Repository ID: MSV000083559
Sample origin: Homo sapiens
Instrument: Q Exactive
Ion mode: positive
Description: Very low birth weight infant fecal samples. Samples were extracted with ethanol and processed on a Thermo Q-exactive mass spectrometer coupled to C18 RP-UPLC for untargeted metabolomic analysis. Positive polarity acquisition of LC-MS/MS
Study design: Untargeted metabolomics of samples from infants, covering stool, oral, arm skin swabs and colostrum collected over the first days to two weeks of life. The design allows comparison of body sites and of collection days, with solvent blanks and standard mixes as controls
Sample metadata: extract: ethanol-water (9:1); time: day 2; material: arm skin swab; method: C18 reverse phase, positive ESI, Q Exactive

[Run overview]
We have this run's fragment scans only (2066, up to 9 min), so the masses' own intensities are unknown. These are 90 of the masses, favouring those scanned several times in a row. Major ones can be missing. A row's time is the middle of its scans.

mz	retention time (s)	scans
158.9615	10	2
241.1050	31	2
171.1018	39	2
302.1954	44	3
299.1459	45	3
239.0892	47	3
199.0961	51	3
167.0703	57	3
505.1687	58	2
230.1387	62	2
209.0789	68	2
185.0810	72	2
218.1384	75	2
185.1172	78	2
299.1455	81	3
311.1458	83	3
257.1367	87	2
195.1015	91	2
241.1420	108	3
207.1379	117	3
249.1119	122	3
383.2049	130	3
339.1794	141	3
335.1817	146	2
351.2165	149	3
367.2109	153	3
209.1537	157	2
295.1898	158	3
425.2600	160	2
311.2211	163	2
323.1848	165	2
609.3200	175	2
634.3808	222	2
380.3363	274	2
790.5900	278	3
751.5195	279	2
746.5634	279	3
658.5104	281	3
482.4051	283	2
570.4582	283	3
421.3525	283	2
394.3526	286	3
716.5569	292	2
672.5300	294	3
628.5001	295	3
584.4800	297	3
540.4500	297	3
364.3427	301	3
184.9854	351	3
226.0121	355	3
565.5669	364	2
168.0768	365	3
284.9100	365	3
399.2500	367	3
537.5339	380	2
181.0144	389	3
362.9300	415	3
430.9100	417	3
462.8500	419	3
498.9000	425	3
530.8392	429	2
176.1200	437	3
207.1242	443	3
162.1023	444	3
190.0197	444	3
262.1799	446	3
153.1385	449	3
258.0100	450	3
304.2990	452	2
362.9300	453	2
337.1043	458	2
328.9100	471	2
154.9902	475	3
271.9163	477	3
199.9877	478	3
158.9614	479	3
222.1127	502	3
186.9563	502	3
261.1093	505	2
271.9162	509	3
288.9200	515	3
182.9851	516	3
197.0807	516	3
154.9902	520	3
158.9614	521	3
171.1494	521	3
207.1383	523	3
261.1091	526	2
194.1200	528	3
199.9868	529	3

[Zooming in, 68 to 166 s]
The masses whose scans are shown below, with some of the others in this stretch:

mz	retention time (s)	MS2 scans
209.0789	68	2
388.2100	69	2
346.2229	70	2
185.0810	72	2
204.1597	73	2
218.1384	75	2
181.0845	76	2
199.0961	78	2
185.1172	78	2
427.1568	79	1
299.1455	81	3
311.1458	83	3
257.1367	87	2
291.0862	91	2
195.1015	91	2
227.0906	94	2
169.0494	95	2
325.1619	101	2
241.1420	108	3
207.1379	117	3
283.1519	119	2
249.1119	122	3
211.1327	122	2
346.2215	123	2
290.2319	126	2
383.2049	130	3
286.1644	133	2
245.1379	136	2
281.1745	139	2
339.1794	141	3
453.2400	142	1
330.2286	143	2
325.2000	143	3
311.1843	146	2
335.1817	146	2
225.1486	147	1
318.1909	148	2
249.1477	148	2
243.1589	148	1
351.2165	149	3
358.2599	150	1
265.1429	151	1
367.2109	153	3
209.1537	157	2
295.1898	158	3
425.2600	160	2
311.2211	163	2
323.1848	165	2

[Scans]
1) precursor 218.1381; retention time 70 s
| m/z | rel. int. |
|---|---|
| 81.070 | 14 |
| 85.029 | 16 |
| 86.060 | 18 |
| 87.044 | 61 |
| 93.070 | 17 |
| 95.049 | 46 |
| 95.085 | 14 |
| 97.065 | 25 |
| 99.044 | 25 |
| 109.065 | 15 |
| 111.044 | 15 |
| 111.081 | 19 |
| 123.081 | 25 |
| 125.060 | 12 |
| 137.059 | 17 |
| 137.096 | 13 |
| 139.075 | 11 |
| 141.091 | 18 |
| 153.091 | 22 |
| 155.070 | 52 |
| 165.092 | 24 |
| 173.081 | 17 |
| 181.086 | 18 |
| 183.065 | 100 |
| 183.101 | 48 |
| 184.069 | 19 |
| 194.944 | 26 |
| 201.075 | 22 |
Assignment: Ion C10H20NO4+, likely [M+NH4]+ of C10H16O4; structure open. Estimated probability 0.97.
Peak formulas, by exact mass:
m/z 183.101 C10H15O3+ (loss of H2O + NH3)
m/z 173.081 C8H13O4+ (loss of C2H7N)
m/z 165.092 C10H13O2+ (loss of 2 H2O + NH3)
m/z 155.070 C8H11O3+
m/z 153.091 C9H13O2+
m/z 141.091 C8H13O2+ (loss of C2H7NO2)
m/z 139.075 C8H11O2+
m/z 137.096 C9H13O+
m/z 137.059 C8H9O2+
m/z 125.060 C7H9O2+
m/z 111.081 C7H11O+ (loss of C3H9NO3)
m/z 111.044 C6H7O2+
m/z 109.065 C7H9O+
m/z 99.044 C5H7O2+ (loss of C5H13NO2)
m/z 97.065 C6H9O+ (loss of C4H11NO3)
m/z 95.085 C7H11+ (loss of C3H9NO4)
m/z 95.049 C6H7O+
m/z 93.070 C7H9+
m/z 87.044 C4H7O2+ (loss of C6H13NO2)
m/z 85.029 C4H5O2+ (loss of C6H15NO2)
m/z 81.070 C6H9+ (loss of C4H11NO4)

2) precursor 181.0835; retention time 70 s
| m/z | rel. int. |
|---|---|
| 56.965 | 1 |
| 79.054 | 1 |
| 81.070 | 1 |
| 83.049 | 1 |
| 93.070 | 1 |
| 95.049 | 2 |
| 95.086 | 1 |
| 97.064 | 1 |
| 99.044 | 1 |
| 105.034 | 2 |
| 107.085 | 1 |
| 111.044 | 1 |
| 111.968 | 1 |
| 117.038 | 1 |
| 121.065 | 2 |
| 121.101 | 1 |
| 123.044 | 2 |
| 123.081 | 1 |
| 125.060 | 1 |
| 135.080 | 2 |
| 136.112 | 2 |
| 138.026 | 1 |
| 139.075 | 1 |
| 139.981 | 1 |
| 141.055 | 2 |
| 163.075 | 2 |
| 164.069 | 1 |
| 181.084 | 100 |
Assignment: Best ion formula, uncertain: C8H14NaO3+.

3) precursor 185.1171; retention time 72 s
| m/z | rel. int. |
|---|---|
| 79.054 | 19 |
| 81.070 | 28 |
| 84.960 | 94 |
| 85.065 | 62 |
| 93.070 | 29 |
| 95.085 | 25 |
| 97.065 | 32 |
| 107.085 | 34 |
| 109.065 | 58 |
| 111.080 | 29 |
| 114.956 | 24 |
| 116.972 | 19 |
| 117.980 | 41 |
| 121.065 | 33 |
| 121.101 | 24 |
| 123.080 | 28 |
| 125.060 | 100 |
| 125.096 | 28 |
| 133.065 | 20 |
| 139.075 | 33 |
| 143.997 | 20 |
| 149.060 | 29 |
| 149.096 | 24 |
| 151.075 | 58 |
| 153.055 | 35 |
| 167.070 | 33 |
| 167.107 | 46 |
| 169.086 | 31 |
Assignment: Ion C10H17O3+, likely [M+H]+ of C10H16O3; structure open. Estimated probability 0.83.
Peak formulas, by exact mass:
m/z 169.086 C9H13O3+ (loss of CH4)
m/z 167.107 C10H15O2+ (loss of H2O)
m/z 151.075 C9H11O2+
m/z 149.096 C10H13O+ (loss of 2 H2O)
m/z 139.075 C8H11O2+ (loss of C2H6O)
m/z 133.065 C9H9O+
m/z 125.060 C7H9O2+ (loss of C3H8O)
m/z 121.065 C8H9O+
m/z 111.080 C7H11O+ (loss of C3H6O2)
m/z 109.065 C7H9O+ (loss of C3H8O2)
m/z 107.085 C8H11+ (loss of C2H6O3)
m/z 97.065 C6H9O+ (loss of C4H8O2)
m/z 95.085 C7H11+ (loss of C3H6O3)
m/z 93.070 C7H9+ (loss of C3H8O3)
m/z 85.065 C5H9O+ (loss of C5H8O2)
m/z 81.070 C6H9+ (loss of C4H8O3)
m/z 79.054 C6H7+ (loss of C4H10O3)

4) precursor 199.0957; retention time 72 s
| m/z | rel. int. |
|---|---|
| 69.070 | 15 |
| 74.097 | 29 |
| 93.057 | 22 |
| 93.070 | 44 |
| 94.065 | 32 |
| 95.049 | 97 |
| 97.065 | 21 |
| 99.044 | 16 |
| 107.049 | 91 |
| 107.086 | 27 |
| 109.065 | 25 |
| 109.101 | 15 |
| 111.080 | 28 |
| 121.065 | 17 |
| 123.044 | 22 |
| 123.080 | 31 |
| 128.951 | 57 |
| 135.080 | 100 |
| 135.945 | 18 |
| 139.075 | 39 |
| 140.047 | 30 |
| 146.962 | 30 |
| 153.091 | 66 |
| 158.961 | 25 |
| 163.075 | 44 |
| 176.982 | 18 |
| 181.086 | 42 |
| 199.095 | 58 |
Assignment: Neutral losses: H2O to 181.086, 2 H2O to 163.075, CH2O2 to 153.091, C2H4O2 to 139.075. Fragments with one fitting formula: 109.101 C8H13+, 107.086 C8H11+, 94.065 C6H8N+, 93.070 C7H9+, 69.070 C5H9+. No formula scored well. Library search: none.

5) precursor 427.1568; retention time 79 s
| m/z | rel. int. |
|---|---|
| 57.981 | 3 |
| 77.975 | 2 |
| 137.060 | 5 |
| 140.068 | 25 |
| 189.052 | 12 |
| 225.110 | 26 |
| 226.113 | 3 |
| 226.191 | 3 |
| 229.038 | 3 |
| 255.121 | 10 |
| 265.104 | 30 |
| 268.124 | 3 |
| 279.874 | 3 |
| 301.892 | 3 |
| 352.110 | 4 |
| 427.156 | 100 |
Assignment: Ion C18H28NaO10+, likely [M+Na]+ of C18H28O10; structure open. A better scan would help confirm this. Estimated probability 0.74.
Peak formulas, by exact mass:
m/z 427.156 precursor
m/z 265.104 C12H18NaO5+ (loss of C6H10O5)
m/z 225.110 C10H18NaO4+
m/z 189.052 C9H10NaO3+
m/z 137.060 C8H9O2+

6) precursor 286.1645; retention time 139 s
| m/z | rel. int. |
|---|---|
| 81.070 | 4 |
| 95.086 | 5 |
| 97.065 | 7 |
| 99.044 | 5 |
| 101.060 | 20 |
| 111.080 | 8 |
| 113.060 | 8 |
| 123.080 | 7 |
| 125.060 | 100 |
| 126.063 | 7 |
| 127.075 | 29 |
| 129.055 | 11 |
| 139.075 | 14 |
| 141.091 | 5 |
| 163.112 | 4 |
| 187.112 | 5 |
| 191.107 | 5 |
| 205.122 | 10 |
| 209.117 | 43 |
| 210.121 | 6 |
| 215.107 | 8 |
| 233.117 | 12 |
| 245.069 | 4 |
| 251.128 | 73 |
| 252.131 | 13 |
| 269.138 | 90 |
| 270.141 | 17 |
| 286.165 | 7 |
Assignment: Ion C14H24NO5+, likely [M+NH4]+ of C14H20O5; structure open. Estimated probability 0.99.
Peak formulas, by exact mass:
m/z 286.165 precursor
m/z 269.138 C14H21O5+ (loss of NH3)
m/z 251.128 C14H19O4+ (loss of H2O + NH3)
m/z 233.117 C14H17O3+ (loss of 2 H2O + NH3)
m/z 215.107 C14H15O2+
m/z 209.117 C12H17O3+ (loss of C2H7NO2)
m/z 205.122 C13H17O2+
m/z 191.107 C12H15O2+
m/z 187.112 C13H15O+
m/z 141.091 C8H13O2+ (loss of C6H11NO3)
m/z 139.075 C8H11O2+ (loss of C6H13NO3)
m/z 129.055 C6H9O3+ (loss of C8H15NO2)
m/z 127.075 C7H11O2+ (loss of C7H13NO3)
m/z 125.060 C7H9O2+ (loss of C7H15NO3)
m/z 113.060 C6H9O2+ (loss of C8H15NO3)
m/z 111.080 C7H11O+ (loss of C7H13NO4)
m/z 101.060 C5H9O2+ (loss of C9H15NO3)
m/z 99.044 C5H7O2+ (loss of C9H17NO3)
m/z 97.065 C6H9O+ (loss of C8H15NO4)
m/z 95.086 C7H11+ (loss of C7H13NO5)
Chance of each structure for C14H20O5 [M+NH4]+:
CC1(C2CCC(C3(C)CCC(=O)O3)O2)CCC(=O)O1 (0.47)
none of these (0.53)

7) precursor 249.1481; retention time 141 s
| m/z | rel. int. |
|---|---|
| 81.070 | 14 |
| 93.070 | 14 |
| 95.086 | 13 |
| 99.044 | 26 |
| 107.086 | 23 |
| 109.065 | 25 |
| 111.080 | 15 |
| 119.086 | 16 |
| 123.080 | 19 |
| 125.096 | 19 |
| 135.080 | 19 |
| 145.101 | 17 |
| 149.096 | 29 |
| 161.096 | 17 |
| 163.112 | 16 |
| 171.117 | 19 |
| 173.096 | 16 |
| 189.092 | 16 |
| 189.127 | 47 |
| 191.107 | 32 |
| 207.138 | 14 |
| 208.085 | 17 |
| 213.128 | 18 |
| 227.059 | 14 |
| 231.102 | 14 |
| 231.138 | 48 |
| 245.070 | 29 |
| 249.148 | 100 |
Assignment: Composition C15H21O3+; not identified further. Estimated probability 1.00.
Peak formulas, by exact mass:
m/z 249.148 precursor
m/z 231.138 C15H19O2+ (loss of H2O)
m/z 213.128 C15H17O+ (loss of 2 H2O)
m/z 207.138 C13H19O2+ (loss of C2H2O)
m/z 191.107 C12H15O2+ (loss of C3H6O)
m/z 189.127 C13H17O+ (loss of C2H4O2)
m/z 189.092 C12H13O2+ (loss of C3H8O)
m/z 173.096 C12H13O+ (loss of C3H8O2)
m/z 171.117 C13H15+ (loss of C2H6O3)
m/z 163.112 C11H15O+ (loss of C4H6O2)
m/z 161.096 C11H13O+ (loss of C4H8O2)
m/z 149.096 C10H13O+ (loss of C5H8O2)
m/z 145.101 C11H13+ (loss of C4H8O3)
m/z 119.086 C9H11+ (loss of C6H10O3)
m/z 111.080 C7H11O+ (loss of C8H10O2)
m/z 109.065 C7H9O+ (loss of C8H12O2)
m/z 107.086 C8H11+ (loss of C7H10O3)
m/z 99.044 C5H7O2+ (loss of C10H14O)
m/z 95.086 C7H11+ (loss of C8H10O3)
m/z 93.070 C7H9+ (loss of C8H12O3)
m/z 81.070 C6H9+ (loss of C9H12O3)

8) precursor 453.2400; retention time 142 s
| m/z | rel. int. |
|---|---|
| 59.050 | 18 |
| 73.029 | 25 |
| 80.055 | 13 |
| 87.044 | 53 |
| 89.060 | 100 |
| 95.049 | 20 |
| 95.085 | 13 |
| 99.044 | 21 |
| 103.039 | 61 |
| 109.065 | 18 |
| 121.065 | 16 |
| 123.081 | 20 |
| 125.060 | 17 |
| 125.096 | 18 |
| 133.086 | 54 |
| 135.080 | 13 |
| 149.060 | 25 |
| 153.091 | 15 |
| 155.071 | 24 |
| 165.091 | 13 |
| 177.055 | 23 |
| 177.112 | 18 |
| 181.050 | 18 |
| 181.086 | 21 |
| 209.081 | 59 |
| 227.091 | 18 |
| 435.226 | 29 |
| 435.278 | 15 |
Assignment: Fragments with one fitting formula: 155.071 C8H11O3+, 103.039 C4H7O3+, 95.085 C7H11+, 89.060 C4H9O2+, 87.044 C4H7O2+, 73.029 C3H5O2+, 59.050 C3H7O+. No formula scored well. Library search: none.

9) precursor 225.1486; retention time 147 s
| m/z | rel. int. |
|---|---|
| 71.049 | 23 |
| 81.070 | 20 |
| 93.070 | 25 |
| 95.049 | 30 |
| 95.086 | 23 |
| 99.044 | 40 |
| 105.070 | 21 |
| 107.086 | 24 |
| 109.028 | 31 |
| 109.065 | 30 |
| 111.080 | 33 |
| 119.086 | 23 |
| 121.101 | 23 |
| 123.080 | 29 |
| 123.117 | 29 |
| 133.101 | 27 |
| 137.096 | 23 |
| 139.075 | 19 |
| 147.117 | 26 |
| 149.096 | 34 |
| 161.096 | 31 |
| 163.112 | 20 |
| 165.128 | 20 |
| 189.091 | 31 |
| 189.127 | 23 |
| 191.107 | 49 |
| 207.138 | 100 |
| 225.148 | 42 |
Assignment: Composition C13H21O3+; not identified further. Estimated probability 1.00.
Peak formulas, by exact mass:
m/z 225.148 precursor
m/z 207.138 C13H19O2+ (loss of H2O)
m/z 191.107 C12H15O2+
m/z 189.127 C13H17O+ (loss of 2 H2O)
m/z 165.128 C11H17O+ (loss of C2H4O2)
m/z 163.112 C11H15O+ (loss of C2H6O2)
m/z 161.096 C11H13O+
m/z 149.096 C10H13O+ (loss of C3H8O2)
m/z 147.117 C11H15+ (loss of C2H6O3)
m/z 139.075 C8H11O2+ (loss of C5H10O)
m/z 137.096 C9H13O+ (loss of C4H8O2)
m/z 133.101 C10H13+ (loss of C3H8O3)
m/z 123.117 C9H15+ (loss of C4H6O3)
m/z 119.086 C9H11+ (loss of C4H10O3)
m/z 111.080 C7H11O+ (loss of C6H10O2)
m/z 109.065 C7H9O+ (loss of C6H12O2)
m/z 109.028 C6H5O2+ (loss of C7H16O)
m/z 107.086 C8H11+ (loss of C5H10O3)
m/z 105.070 C8H9+ (loss of C5H12O3)
m/z 99.044 C5H7O2+ (loss of C8H14O)
m/z 95.086 C7H11+ (loss of C6H10O3)
m/z 95.049 C6H7O+ (loss of C7H14O2)
m/z 93.070 C7H9+ (loss of C6H12O3)
m/z 81.070 C6H9+ (loss of C7H12O3)
m/z 71.049 C4H7O+ (loss of C9H14O2)

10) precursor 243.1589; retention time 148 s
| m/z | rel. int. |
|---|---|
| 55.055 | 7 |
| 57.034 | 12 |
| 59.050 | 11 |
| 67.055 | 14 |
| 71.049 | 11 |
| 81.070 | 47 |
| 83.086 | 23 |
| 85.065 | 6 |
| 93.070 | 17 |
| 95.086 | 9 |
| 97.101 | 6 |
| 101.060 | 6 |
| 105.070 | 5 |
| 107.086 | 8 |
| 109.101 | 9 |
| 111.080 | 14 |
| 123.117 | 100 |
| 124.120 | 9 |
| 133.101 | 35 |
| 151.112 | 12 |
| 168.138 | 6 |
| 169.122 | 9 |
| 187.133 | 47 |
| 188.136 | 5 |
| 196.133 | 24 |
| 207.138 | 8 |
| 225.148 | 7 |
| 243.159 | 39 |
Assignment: Ion C13H23O4+, likely [M+H]+ of C13H22O4; structure open. Estimated probability 0.93.
Peak formulas, by exact mass:
m/z 243.159 precursor
m/z 225.148 C13H21O3+ (loss of H2O)
m/z 207.138 C13H19O2+ (loss of 2 H2O)
m/z 187.133 C10H19O3+ (loss of C3H4O)
m/z 169.122 C10H17O2+ (loss of C3H6O2)
m/z 151.112 C10H15O+ (loss of C3H8O3)
m/z 133.101 C10H13+
m/z 123.117 C9H15+ (loss of C4H8O4)
m/z 111.080 C7H11O+ (loss of C6H12O3)
m/z 109.101 C8H13+ (loss of C5H10O4)
m/z 107.086 C8H11+ (loss of C5H12O4)
m/z 105.070 C8H9+
m/z 101.060 C5H9O2+ (loss of C8H14O2)
m/z 97.101 C7H13+ (loss of C6H10O4)
m/z 95.086 C7H11+ (loss of C6H12O4)
m/z 93.070 C7H9+ (loss of C6H14O4)
m/z 85.065 C5H9O+ (loss of C8H14O3)
m/z 83.086 C6H11+ (loss of C7H12O4)
m/z 81.070 C6H9+ (loss of C7H14O4)
m/z 71.049 C4H7O+ (loss of C9H16O3)
m/z 67.055 C5H7+ (loss of C8H16O4)
m/z 59.050 C3H7O+ (loss of C10H16O3)
m/z 57.034 C3H5O+ (loss of C10H18O3)
m/z 55.055 C4H7+ (loss of C9H16O4)

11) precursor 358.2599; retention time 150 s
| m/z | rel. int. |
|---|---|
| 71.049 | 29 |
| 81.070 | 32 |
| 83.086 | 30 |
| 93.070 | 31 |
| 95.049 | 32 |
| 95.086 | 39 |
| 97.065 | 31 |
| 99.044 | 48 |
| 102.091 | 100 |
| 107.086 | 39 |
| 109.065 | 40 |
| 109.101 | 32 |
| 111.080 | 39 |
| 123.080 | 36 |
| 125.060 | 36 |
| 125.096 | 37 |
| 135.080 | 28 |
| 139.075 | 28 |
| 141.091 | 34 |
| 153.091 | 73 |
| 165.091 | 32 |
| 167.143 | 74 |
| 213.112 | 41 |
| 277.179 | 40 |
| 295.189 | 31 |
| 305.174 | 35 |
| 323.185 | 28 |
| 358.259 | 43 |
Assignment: Best ion formula, uncertain: C19H36NO5+. Estimated probability 0.81.
Peak formulas, by exact mass:
m/z 358.259 precursor
m/z 295.189 C17H27O4+
m/z 277.179 C17H25O3+
m/z 213.112 C11H17O4+ (loss of C8H19NO)
m/z 167.143 C11H19O+ (loss of C8H17NO4)
m/z 165.091 C10H13O2+
m/z 153.091 C9H13O2+
m/z 141.091 C8H13O2+
m/z 139.075 C8H11O2+
m/z 125.060 C7H9O2+
m/z 111.080 C7H11O+
m/z 109.101 C8H13+
m/z 109.065 C7H9O+
m/z 107.086 C8H11+
m/z 99.044 C5H7O2+
m/z 97.065 C6H9O+
m/z 95.086 C7H11+
m/z 95.049 C6H7O+
m/z 93.070 C7H9+
m/z 83.086 C6H11+
m/z 81.070 C6H9+
m/z 71.049 C4H7O+

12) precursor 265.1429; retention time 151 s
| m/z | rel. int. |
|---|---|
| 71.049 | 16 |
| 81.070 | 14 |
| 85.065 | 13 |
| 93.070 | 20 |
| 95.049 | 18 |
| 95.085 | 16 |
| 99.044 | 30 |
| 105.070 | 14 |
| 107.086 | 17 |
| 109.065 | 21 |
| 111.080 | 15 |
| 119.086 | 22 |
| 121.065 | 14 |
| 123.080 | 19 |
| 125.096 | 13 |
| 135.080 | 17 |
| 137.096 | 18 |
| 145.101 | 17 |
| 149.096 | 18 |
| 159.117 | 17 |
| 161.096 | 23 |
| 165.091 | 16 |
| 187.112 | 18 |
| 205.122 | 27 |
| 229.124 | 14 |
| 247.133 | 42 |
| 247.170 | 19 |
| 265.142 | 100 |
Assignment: Elutes with scan 10, and the two masses fit one molecule, C13H22O4, as [M+H]+ there and [M+Na]+ here. Without that clue: Composition C15H21O4+; not identified further. Estimated probability 1.00.
Peak formulas, by exact mass:
m/z 265.142 precursor
m/z 247.133 C15H19O3+ (loss of H2O)
m/z 205.122 C13H17O2+ (loss of C2H4O2)
m/z 187.112 C13H15O+ (loss of C2H6O3)
m/z 165.091 C10H13O2+ (loss of C5H8O2)
m/z 161.096 C11H13O+ (loss of C4H8O3)
m/z 159.117 C12H15+ (loss of C3H6O4)
m/z 149.096 C10H13O+ (loss of C5H8O3)
m/z 145.101 C11H13+ (loss of C4H8O4)
m/z 137.096 C9H13O+ (loss of C6H8O3)
m/z 121.065 C8H9O+ (loss of C7H12O3)
m/z 119.086 C9H11+ (loss of C6H10O4)
m/z 111.080 C7H11O+ (loss of C8H10O3)
m/z 109.065 C7H9O+ (loss of C8H12O3)
m/z 107.086 C8H11+ (loss of C7H10O4)
m/z 105.070 C8H9+ (loss of C7H12O4)
m/z 99.044 C5H7O2+ (loss of C10H14O2)
m/z 95.085 C7H11+ (loss of C8H10O4)
m/z 95.049 C6H7O+ (loss of C9H14O3)
m/z 93.070 C7H9+ (loss of C8H12O4)
m/z 85.065 C5H9O+ (loss of C10H12O3)
m/z 81.070 C6H9+ (loss of C9H12O4)
m/z 71.049 C4H7O+ (loss of C11H14O3)

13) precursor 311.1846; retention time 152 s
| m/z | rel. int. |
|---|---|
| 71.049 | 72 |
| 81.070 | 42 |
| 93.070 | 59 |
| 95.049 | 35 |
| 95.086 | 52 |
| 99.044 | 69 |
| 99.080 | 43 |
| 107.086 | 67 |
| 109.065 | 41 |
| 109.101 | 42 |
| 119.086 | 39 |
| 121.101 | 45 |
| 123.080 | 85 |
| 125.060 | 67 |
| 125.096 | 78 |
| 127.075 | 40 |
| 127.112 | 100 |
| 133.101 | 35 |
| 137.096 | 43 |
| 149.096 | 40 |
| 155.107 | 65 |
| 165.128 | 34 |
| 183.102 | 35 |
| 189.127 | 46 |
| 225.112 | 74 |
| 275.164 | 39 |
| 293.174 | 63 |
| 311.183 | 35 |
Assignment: Best ion formula, uncertain: C17H27O5+. Estimated probability 0.87.
Peak formulas, by exact mass:
m/z 311.183 precursor
m/z 293.174 C17H25O4+ (loss of H2O)
m/z 275.164 C17H23O3+ (loss of 2 H2O)
m/z 225.112 C12H17O4+ (loss of C5H10O)
m/z 189.127 C13H17O+ (loss of C4H10O4)
m/z 183.102 C10H15O3+ (loss of C7H12O2)
m/z 165.128 C11H17O+ (loss of C6H10O4)
m/z 155.107 C9H15O2+ (loss of C8H12O3)
m/z 149.096 C10H13O+ (loss of C7H14O4)
m/z 137.096 C9H13O+ (loss of C8H14O4)
m/z 133.101 C10H13+ (loss of C7H14O5)
m/z 127.112 C8H15O+ (loss of C9H12O4)
m/z 127.075 C7H11O2+ (loss of C10H16O3)
m/z 125.060 C7H9O2+ (loss of C10H18O3)
m/z 119.086 C9H11+ (loss of C8H16O5)
m/z 109.101 C8H13+
m/z 109.065 C7H9O+
m/z 107.086 C8H11+
m/z 99.080 C6H11O+
m/z 99.044 C5H7O2+
m/z 95.086 C7H11+
m/z 95.049 C6H7O+
m/z 93.070 C7H9+
m/z 81.070 C6H9+
m/z 71.049 C4H7O+

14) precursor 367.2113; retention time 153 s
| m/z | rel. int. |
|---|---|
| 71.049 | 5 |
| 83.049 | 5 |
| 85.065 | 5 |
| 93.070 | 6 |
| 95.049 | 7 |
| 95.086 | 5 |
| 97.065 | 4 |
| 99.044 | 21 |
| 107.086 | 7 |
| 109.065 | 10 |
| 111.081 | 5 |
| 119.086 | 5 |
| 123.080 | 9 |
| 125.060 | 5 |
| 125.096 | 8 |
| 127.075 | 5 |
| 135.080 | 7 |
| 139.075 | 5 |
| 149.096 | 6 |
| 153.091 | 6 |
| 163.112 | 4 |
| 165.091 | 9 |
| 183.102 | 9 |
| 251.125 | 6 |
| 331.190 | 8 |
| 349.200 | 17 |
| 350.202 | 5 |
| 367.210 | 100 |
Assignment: Best ion formula, uncertain: C18H32NaO6+. Estimated probability 0.77.
Peak formulas, by exact mass:
m/z 367.210 precursor
m/z 349.200 C18H30NaO5+ (loss of H2O)
m/z 251.125 C12H20NaO4+ (loss of C6H12O2)
m/z 183.102 C10H15O3+ (loss of C8H17NaO3)
m/z 165.091 C10H13O2+
m/z 163.112 C11H15O+
m/z 153.091 C9H13O2+
m/z 149.096 C10H13O+
m/z 139.075 C8H11O2+
m/z 127.075 C7H11O2+
m/z 125.060 C7H9O2+
m/z 119.086 C9H11+
m/z 111.081 C7H11O+
m/z 109.065 C7H9O+
m/z 107.086 C8H11+
m/z 99.044 C5H7O2+
m/z 97.065 C6H9O+
m/z 95.086 C7H11+
m/z 95.049 C6H7O+
m/z 93.070 C7H9+
m/z 85.065 C5H9O+
m/z 83.049 C5H7O+
m/z 71.049 C4H7O+

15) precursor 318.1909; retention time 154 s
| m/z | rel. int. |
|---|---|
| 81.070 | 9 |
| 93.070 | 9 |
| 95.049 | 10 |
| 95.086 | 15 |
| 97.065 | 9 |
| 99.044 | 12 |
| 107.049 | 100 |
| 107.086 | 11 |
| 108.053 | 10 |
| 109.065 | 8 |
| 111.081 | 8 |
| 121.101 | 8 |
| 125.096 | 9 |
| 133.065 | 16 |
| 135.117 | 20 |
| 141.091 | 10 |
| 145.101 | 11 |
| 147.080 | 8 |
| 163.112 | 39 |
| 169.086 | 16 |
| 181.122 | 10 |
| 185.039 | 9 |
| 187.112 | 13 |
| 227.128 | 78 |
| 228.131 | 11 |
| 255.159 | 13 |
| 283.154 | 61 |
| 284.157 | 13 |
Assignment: Ion C15H28NO6+, likely [M+NH4]+ of C15H24O6; structure open. Estimated probability 0.93.
Peak formulas, by exact mass:
m/z 283.154 C15H23O5+ (loss of H2O + NH3)
m/z 255.159 C14H23O4+ (loss of CH5NO2)
m/z 227.128 C12H19O4+ (loss of C3H9NO2)
m/z 187.112 C13H15O+
m/z 181.122 C11H17O2+ (loss of C4H11NO4)
m/z 169.086 C9H13O3+ (loss of C6H15NO3)
m/z 163.112 C11H15O+
m/z 147.080 C10H11O+
m/z 145.101 C11H13+
m/z 141.091 C8H13O2+ (loss of C7H15NO4)
m/z 135.117 C10H15+ (loss of C5H13NO6)
m/z 133.065 C9H9O+
m/z 111.081 C7H11O+
m/z 109.065 C7H9O+
m/z 107.086 C8H11+
m/z 107.049 C7H7O+
m/z 99.044 C5H7O2+
m/z 97.065 C6H9O+
m/z 95.086 C7H11+
m/z 95.049 C6H7O+
m/z 93.070 C7H9+
m/z 81.070 C6H9+

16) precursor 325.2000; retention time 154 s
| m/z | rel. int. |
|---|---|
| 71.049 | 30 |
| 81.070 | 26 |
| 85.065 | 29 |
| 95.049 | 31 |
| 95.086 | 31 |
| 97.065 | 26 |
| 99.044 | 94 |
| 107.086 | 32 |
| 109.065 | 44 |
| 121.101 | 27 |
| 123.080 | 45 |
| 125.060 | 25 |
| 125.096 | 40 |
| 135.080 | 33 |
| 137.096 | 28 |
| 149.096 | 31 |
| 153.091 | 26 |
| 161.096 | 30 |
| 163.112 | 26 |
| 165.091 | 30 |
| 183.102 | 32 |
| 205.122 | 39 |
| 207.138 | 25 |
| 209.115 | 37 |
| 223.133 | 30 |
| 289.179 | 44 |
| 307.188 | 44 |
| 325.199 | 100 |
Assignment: Best ion formula, uncertain: C18H29O5+. Estimated probability 0.88.
Peak formulas, by exact mass:
m/z 325.199 precursor
m/z 289.179 C18H25O3+ (loss of 2 H2O)
m/z 223.133 C13H19O3+ (loss of C5H10O2)
m/z 207.138 C13H19O2+ (loss of C5H10O3)
m/z 205.122 C13H17O2+ (loss of C5H12O3)
m/z 183.102 C10H15O3+ (loss of C8H14O2)
m/z 165.091 C10H13O2+ (loss of C8H16O3)
m/z 163.112 C11H15O+ (loss of C7H14O4)
m/z 161.096 C11H13O+ (loss of C7H16O4)
m/z 153.091 C9H13O2+ (loss of C9H16O3)
m/z 149.096 C10H13O+ (loss of C8H16O4)
m/z 137.096 C9H13O+ (loss of C9H16O4)
m/z 125.060 C7H9O2+
m/z 109.065 C7H9O+
m/z 107.086 C8H11+
m/z 99.044 C5H7O2+
m/z 97.065 C6H9O+
m/z 95.086 C7H11+
m/z 95.049 C6H7O+
m/z 85.065 C5H9O+
m/z 81.070 C6H9+
m/z 71.049 C4H7O+

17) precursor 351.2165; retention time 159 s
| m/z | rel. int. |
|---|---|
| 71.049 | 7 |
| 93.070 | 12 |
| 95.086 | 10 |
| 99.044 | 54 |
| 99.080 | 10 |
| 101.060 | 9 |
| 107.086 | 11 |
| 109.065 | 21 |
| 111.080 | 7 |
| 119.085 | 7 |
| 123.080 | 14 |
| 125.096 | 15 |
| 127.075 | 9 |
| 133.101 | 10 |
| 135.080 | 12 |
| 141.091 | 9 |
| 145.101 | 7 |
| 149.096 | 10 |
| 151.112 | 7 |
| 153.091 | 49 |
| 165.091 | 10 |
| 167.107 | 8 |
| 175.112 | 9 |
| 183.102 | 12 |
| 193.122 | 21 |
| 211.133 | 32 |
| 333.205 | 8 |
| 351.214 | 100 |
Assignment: Composition C20H31O5+; not identified further. Estimated probability 1.00.
Peak formulas, by exact mass:
m/z 351.214 precursor
m/z 333.205 C20H29O4+ (loss of H2O)
m/z 211.133 C12H19O3+ (loss of C8H12O2)
m/z 193.122 C12H17O2+ (loss of C8H14O3)
m/z 183.102 C10H15O3+ (loss of C10H16O2)
m/z 175.112 C12H15O+ (loss of C8H16O4)
m/z 167.107 C10H15O2+ (loss of C10H16O3)
m/z 165.091 C10H13O2+ (loss of C10H18O3)
m/z 153.091 C9H13O2+ (loss of C11H18O3)
m/z 151.112 C10H15O+
m/z 149.096 C10H13O+
m/z 145.101 C11H13+
m/z 141.091 C8H13O2+
m/z 133.101 C10H13+
m/z 127.075 C7H11O2+
m/z 119.085 C9H11+
m/z 111.080 C7H11O+
m/z 109.065 C7H9O+
m/z 107.086 C8H11+
m/z 101.060 C5H9O2+
m/z 99.080 C6H11O+
m/z 99.044 C5H7O2+
m/z 95.086 C7H11+
m/z 93.070 C7H9+
m/z 71.049 C4H7O+

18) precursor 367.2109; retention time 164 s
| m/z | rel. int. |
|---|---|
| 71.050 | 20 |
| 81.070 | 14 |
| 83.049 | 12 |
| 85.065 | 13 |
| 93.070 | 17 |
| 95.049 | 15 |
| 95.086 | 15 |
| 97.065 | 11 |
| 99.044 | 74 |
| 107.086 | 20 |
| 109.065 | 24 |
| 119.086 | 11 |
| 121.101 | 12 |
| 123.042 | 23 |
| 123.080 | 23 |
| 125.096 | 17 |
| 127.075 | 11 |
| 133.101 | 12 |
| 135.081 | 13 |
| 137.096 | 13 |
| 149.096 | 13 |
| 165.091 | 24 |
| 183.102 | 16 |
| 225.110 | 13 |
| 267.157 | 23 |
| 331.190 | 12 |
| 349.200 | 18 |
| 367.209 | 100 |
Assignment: Best ion formula, uncertain: C20H31O6+. Estimated probability 0.67.
Peak formulas, by exact mass:
m/z 367.209 precursor
m/z 349.200 C20H29O5+ (loss of H2O)
m/z 331.190 C20H27O4+ (loss of 2 H2O)
m/z 183.102 C10H15O3+ (loss of C10H16O3)
m/z 165.091 C10H13O2+
m/z 149.096 C10H13O+
m/z 137.096 C9H13O+
m/z 133.101 C10H13+
m/z 127.075 C7H11O2+
m/z 119.086 C9H11+
m/z 109.065 C7H9O+
m/z 107.086 C8H11+
m/z 99.044 C5H7O2+
m/z 97.065 C6H9O+
m/z 95.086 C7H11+
m/z 95.049 C6H7O+
m/z 93.070 C7H9+
m/z 85.065 C5H9O+
m/z 83.049 C5H7O+
m/z 81.070 C6H9+
m/z 71.050 C4H7O+

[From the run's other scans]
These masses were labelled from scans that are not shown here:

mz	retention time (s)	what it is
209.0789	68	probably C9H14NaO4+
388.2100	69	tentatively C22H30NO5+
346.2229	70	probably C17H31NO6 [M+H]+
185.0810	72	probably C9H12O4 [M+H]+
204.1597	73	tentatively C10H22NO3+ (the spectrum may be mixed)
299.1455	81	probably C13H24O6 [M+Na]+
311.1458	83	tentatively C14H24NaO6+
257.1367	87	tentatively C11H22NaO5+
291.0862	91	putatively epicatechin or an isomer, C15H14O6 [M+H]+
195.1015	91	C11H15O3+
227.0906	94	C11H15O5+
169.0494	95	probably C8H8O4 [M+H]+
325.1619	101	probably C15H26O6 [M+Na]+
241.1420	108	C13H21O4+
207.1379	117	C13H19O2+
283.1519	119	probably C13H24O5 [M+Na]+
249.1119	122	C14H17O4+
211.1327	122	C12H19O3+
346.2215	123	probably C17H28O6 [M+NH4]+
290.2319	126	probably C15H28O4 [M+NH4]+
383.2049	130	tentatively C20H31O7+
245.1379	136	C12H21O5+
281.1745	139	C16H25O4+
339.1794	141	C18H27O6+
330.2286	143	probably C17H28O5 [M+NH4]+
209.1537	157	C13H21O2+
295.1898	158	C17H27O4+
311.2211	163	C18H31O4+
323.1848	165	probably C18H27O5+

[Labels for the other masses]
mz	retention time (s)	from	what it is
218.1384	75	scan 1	probably C10H16O4 [M+NH4]+
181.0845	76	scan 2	tentatively C8H14NaO3+
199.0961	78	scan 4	unlabelled
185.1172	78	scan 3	probably C10H16O3 [M+H]+
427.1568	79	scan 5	probably C18H28O10 [M+Na]+
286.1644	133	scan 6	probably C14H20O5 [M+NH4]+
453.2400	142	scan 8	unlabelled
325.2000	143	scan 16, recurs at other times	tentatively C18H29O5+ (perhaps background, or a peak's tail)
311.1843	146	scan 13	tentatively C17H27O5+
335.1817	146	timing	probably [M+Na]+ of the molecule that gives 330.2286 (C17H28O5)
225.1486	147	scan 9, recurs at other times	C13H21O3+ (perhaps background, or a peak's tail)
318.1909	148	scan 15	probably C15H24O6 [M+NH4]+
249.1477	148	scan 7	C15H21O3+
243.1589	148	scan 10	probably C13H22O4 [M+H]+
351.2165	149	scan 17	C20H31O5+
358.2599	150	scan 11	tentatively C19H36NO5+
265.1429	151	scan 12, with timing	C15H21O4+, though it may just be [M+Na]+ of the molecule that gives 243.1589 (C13H22O4)
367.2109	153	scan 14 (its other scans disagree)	tentatively C18H32NaO6+
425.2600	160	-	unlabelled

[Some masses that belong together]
- At 143 s, 2 masses probably come from one molecule, C17H28O5: 330.2286 [M+NH4]+ and 335.1817 [M+Na]+.